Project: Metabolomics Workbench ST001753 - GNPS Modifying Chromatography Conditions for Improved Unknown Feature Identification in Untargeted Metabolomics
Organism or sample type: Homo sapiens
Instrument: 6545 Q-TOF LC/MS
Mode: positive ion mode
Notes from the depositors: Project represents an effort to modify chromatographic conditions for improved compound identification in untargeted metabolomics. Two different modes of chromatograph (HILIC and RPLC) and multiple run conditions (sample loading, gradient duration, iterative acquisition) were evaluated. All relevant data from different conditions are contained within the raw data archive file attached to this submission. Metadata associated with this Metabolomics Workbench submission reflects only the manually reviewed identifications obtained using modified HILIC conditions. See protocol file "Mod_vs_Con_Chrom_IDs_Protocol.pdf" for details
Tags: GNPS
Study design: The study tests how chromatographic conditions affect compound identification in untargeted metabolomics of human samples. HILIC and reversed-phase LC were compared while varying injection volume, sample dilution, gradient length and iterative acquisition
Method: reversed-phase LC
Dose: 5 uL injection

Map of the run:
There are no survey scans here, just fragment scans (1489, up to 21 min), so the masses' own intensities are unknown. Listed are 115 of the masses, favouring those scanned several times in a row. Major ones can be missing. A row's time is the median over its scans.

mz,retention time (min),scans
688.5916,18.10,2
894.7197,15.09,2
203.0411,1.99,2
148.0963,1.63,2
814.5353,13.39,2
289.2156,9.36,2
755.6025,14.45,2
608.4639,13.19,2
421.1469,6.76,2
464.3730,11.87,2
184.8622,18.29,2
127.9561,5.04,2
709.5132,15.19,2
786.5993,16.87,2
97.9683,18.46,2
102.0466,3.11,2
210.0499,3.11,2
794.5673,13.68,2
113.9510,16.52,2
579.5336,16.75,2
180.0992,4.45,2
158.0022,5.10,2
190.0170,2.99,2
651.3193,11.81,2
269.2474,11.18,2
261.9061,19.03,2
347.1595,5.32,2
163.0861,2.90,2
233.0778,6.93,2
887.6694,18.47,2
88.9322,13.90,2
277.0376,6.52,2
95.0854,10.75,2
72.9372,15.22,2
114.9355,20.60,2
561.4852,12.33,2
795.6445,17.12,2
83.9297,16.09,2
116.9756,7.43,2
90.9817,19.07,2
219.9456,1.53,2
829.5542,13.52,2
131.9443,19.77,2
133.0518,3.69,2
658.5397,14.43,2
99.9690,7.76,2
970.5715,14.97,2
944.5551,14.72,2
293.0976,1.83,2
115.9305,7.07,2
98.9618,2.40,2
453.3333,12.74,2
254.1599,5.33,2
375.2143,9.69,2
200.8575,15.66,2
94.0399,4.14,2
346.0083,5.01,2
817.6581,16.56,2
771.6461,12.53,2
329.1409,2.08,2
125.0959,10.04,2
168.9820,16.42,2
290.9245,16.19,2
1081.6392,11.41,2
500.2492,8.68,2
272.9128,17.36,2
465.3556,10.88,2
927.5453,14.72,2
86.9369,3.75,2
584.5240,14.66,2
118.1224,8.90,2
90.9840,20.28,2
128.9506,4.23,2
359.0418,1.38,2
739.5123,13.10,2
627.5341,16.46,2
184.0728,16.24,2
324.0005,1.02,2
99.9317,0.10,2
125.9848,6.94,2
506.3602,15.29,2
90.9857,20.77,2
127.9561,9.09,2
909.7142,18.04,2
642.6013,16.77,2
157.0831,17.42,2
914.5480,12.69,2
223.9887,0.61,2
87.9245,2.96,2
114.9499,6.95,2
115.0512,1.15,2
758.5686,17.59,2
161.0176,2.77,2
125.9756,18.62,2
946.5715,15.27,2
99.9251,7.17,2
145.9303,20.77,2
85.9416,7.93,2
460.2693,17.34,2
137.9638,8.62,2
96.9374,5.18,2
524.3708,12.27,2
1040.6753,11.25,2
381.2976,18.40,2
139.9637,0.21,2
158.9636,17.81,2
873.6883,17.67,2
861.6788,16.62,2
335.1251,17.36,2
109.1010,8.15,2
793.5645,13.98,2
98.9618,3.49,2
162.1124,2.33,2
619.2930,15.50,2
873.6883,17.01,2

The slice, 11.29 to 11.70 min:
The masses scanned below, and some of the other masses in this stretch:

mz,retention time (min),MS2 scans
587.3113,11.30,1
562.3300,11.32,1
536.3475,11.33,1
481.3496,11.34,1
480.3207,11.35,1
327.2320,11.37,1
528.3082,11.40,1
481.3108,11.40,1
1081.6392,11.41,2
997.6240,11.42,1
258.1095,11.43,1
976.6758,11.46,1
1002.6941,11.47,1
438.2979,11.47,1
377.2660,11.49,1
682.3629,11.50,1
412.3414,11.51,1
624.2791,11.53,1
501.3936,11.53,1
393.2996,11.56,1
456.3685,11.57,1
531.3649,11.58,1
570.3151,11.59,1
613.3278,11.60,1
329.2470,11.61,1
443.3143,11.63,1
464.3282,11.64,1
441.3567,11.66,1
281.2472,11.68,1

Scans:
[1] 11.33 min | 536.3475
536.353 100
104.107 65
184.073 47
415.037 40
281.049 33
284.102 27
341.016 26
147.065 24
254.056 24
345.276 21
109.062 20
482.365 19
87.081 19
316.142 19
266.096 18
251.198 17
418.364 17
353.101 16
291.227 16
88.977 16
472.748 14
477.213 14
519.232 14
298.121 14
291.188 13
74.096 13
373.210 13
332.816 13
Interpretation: By mass alone: 104.107 C5H14NO+, 87.081 C5H11O+, 74.096 C4H12N+. Often a marker: 104.107 (choline); isomers are possible. No confident formula. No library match.

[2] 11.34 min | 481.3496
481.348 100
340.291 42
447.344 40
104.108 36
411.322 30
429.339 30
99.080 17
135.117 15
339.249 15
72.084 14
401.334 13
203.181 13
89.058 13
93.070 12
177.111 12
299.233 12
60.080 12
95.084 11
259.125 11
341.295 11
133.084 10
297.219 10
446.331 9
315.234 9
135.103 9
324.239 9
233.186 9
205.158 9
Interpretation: By mass alone: 135.117 C10H15+, 104.108 C5H14NO+, 93.070 C7H9+, 89.058 C4H9O2+, 60.080 C3H10N+. Often a marker: 104.108 (choline), 89.058 (polyethylene glycol unit); isomers are possible. No confident formula. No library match.

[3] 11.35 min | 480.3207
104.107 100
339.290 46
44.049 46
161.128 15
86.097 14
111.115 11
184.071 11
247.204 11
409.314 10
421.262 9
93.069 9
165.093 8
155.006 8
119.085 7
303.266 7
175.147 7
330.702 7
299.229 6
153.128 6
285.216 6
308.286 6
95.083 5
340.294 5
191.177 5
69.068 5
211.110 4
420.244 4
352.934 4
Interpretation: By mass alone: 153.128 C10H17O+, 119.085 C9H11+, 104.107 C5H14NO+, 86.097 C5H12N+, 44.049 C2H6N+. Often a marker: 104.107 (choline); isomers are possible. No confident formula. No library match.

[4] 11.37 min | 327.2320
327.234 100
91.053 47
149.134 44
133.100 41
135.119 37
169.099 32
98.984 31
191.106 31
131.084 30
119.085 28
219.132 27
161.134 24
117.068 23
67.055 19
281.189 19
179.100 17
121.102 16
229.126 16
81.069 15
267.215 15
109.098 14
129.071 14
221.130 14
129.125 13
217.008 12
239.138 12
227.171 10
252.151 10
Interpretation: Best ion formula, uncertain: C22H31O2+.

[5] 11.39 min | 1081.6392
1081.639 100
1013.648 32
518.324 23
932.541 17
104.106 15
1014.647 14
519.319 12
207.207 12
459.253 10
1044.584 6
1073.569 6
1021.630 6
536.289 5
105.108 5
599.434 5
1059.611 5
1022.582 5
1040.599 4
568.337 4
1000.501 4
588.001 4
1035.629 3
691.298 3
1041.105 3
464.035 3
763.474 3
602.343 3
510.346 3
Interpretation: Mass differences fit CH2O2 to 1035.629. By mass alone: 104.106 C5H14NO+. Often a marker: 104.106 (choline); isomers are possible. No confident formula. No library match.

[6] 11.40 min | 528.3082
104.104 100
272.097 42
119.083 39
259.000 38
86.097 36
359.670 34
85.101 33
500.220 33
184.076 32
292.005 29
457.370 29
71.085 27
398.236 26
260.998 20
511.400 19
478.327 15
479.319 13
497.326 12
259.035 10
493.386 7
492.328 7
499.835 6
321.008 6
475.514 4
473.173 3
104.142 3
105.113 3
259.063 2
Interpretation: By mass alone: 86.097 C5H12N+, 85.101 C6H13+, 71.085 C5H11+. Often a marker: 86.097 (leucine or isoleucine immonium); isomers are possible. No confident formula. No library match.

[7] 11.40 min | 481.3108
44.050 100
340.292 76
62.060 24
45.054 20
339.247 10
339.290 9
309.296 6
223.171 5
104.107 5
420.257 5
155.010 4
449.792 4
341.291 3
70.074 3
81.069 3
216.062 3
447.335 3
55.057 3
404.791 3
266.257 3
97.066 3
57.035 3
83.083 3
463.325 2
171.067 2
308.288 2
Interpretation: Mass differences fit C2H8NO4P to 340.292. By mass alone: 104.107 C5H14NO+, 62.060 C2H8NO+, 44.050 C2H6N+. No confident formula. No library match.

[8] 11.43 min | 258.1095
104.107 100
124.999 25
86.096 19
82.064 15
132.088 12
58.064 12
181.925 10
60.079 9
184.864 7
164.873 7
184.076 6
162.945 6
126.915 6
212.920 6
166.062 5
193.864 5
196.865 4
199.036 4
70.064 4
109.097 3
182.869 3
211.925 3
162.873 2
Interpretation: Composition C8H21NO6P+; not identified further. Confidence 1.00. Likely class: Glycerophospholipids.
Assigned peaks: 199.036 C5H12O6P+ (loss of C3H9N) | 166.062 C5H13NO3P+ (loss of C3H8O3) | 124.999 C2H6O4P+ | 104.107 C5H14NO+ | 86.096 C5H12N+ | 82.064 C5H8N+ | 58.064 C3H8N+

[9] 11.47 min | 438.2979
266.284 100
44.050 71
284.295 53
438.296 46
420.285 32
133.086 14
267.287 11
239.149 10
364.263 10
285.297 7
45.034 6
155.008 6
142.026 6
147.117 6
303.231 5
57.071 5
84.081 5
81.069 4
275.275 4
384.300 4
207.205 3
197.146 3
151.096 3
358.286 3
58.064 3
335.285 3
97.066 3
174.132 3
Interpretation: Likely the lipid LPE O-16:1 (C21H44NO6P, [M+H]+). Confidence 0.72.
Assigned peaks: 438.296 precursor | 420.285 C21H43NO5P+ (loss of H2O) | 364.263 C18H39NO4P+ (loss of C3H6O2) | 303.231 C20H31O2+ | 284.295 C18H38NO+ | 266.284 C18H36N+ | 147.117 C11H15+ | 142.026 C2H9NO4P+ | 84.081 C5H10N+ | 81.069 C6H9+ | 57.071 C4H9+ | 45.034 C2H5O+ | 44.050 C2H6N+

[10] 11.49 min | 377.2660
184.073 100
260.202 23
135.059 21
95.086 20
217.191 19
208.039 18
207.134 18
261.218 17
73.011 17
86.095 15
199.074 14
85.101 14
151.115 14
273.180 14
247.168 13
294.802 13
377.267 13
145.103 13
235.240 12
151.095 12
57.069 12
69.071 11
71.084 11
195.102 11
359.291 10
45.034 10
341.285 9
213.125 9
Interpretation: By mass alone: 95.086 C7H11+, 86.095 C5H12N+, 85.101 C6H13+, 71.084 C5H11+, 69.071 C5H9+, 57.069 C4H9+, 45.034 C2H5O+. No confident formula. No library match.

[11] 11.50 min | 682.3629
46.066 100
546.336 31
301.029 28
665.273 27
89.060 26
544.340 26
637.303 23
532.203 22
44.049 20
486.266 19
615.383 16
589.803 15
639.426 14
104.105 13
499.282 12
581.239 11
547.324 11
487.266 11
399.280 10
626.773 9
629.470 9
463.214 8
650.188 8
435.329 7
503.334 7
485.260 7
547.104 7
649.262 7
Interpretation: Mass differences fit C2H7N to 637.303. By mass alone: 89.060 C4H9O2+, 46.066 C2H8N+, 44.049 C2H6N+. Often a marker: 89.060 (polyethylene glycol unit); isomers are possible. No confident formula. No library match.

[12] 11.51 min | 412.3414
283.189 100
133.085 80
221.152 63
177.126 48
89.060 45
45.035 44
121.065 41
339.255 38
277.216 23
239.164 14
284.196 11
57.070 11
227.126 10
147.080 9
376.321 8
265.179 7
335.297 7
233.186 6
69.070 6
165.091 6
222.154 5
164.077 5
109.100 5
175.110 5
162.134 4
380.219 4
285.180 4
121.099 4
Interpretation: Likely formula C24H42O4 ([M+NH4]+, ion C24H46NO4+). Confidence 0.94. Likely class: Benzene and substituted derivatives.
Assigned peaks: 376.321 C24H42NO2+ (loss of 2 H2O) | 283.189 C16H27O4+ | 239.164 C14H23O3+ | 227.126 C12H19O4+ | 221.152 C14H21O2+ | 177.126 C12H17O+ | 165.091 C10H13O2+ | 147.080 C10H11O+ | 121.065 C8H9O+ | 109.100 C8H13+ | 69.070 C5H9+ | 57.070 C4H9+ | 45.035 C2H5O+

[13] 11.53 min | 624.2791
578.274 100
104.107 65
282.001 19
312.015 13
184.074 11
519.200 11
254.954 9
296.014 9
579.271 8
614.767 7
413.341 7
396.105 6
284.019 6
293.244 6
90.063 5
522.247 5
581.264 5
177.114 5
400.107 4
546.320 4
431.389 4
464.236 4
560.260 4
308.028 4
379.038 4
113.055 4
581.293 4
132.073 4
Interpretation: Mass differences fit CH2O2 to 578.274. By mass alone: 104.107 C5H14NO+. Often a marker: 104.107 (choline); isomers are possible. No confident formula. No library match.

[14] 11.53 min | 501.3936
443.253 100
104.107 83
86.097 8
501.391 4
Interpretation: By mass alone: 104.107 C5H14NO+, 86.097 C5H12N+. Often a marker: 104.107 (choline); isomers are possible. No confident formula. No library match.

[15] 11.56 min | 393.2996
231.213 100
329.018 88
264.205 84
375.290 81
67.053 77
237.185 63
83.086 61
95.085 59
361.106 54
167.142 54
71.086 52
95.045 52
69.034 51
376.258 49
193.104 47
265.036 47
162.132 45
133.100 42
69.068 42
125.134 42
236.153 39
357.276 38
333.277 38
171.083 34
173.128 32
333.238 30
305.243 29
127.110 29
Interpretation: Best ion formula, uncertain: C24H41O4+.

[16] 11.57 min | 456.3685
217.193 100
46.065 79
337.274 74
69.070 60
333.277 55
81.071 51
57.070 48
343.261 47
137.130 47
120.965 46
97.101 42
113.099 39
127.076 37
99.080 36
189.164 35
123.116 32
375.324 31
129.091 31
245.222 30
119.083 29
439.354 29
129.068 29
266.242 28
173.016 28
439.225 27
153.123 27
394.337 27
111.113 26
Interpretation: By mass alone: 97.101 C7H13+, 81.071 C6H9+, 69.070 C5H9+, 57.070 C4H9+, 46.065 C2H8N+. No confident formula. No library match.

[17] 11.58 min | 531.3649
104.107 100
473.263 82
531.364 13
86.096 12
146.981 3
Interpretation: By mass alone: 104.107 C5H14NO+, 86.096 C5H12N+. Often a marker: 104.107 (choline); isomers are possible. No confident formula. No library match.

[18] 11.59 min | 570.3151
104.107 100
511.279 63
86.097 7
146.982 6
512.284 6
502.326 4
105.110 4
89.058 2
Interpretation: Best ion formula, uncertain: C27H50NNaO8P+.
Assigned peaks: 146.982 C2H5NaO4P+ | 104.107 C5H14NO+ | 86.097 C5H12N+

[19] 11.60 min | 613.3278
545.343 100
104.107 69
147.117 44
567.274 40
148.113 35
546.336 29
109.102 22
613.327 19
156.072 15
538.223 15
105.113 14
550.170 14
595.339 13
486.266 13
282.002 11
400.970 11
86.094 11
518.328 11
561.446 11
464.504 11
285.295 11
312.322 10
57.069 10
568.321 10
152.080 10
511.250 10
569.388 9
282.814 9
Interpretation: By mass alone: 148.113 C10H14N+, 147.117 C11H15+, 109.102 C8H13+, 104.107 C5H14NO+, 57.069 C4H9+. Often a marker: 104.107 (choline); isomers are possible. No confident formula. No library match.

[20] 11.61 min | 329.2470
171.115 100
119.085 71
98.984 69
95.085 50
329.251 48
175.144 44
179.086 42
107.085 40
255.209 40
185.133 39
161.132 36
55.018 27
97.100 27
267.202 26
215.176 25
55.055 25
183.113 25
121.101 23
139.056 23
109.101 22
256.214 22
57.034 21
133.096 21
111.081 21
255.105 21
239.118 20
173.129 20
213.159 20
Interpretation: Composition C22H33O2+; not identified further.

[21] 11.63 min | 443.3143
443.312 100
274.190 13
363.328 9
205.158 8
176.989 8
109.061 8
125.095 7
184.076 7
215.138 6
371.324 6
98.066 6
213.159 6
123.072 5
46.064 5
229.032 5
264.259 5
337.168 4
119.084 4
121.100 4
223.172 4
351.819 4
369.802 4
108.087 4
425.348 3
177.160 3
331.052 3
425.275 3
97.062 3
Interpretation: By mass alone: 46.064 C2H8N+. No confident formula. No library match.

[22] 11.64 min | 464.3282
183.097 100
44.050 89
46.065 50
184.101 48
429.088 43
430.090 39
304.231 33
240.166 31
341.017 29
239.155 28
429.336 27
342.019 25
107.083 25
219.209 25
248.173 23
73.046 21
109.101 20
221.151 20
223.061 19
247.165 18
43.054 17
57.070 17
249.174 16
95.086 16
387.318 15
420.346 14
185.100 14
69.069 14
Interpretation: By mass alone: 109.101 C8H13+, 95.086 C7H11+, 69.069 C5H9+, 57.070 C4H9+, 46.065 C2H8N+, 44.050 C2H6N+, 43.054 C3H7+. No confident formula. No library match.

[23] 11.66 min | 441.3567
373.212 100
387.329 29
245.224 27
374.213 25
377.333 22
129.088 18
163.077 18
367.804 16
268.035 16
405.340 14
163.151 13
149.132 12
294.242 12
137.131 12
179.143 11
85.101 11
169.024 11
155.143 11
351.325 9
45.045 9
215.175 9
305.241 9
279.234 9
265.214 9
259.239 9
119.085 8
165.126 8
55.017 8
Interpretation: By mass alone: 119.085 C9H11+, 85.101 C6H13+, 55.017 C3H3O+. No confident formula. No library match.

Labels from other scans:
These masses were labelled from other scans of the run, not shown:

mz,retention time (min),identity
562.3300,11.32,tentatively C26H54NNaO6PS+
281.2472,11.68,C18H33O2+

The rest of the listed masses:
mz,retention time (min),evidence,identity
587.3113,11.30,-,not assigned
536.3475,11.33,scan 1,not assigned
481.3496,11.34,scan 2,not assigned
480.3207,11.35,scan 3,not assigned
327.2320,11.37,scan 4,tentatively C22H31O2+
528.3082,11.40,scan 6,not assigned
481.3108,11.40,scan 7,not assigned
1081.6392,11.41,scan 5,not assigned
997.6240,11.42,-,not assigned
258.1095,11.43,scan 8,C8H21NO6P+
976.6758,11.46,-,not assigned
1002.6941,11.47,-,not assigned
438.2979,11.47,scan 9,"likely LPE O-16:1, C21H44NO6P [M+H]+"
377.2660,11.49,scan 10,not assigned
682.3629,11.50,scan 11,not assigned
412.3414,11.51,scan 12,probably C24H42O4 [M+NH4]+
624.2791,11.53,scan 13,not assigned
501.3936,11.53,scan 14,not assigned
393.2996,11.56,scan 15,tentatively C24H41O4+
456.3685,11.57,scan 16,not assigned
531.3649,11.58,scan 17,not assigned
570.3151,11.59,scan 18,tentatively C27H50NNaO8P+
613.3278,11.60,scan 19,not assigned
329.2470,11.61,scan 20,probably C22H33O2+
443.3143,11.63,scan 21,not assigned
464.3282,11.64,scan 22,not assigned
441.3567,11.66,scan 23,not assigned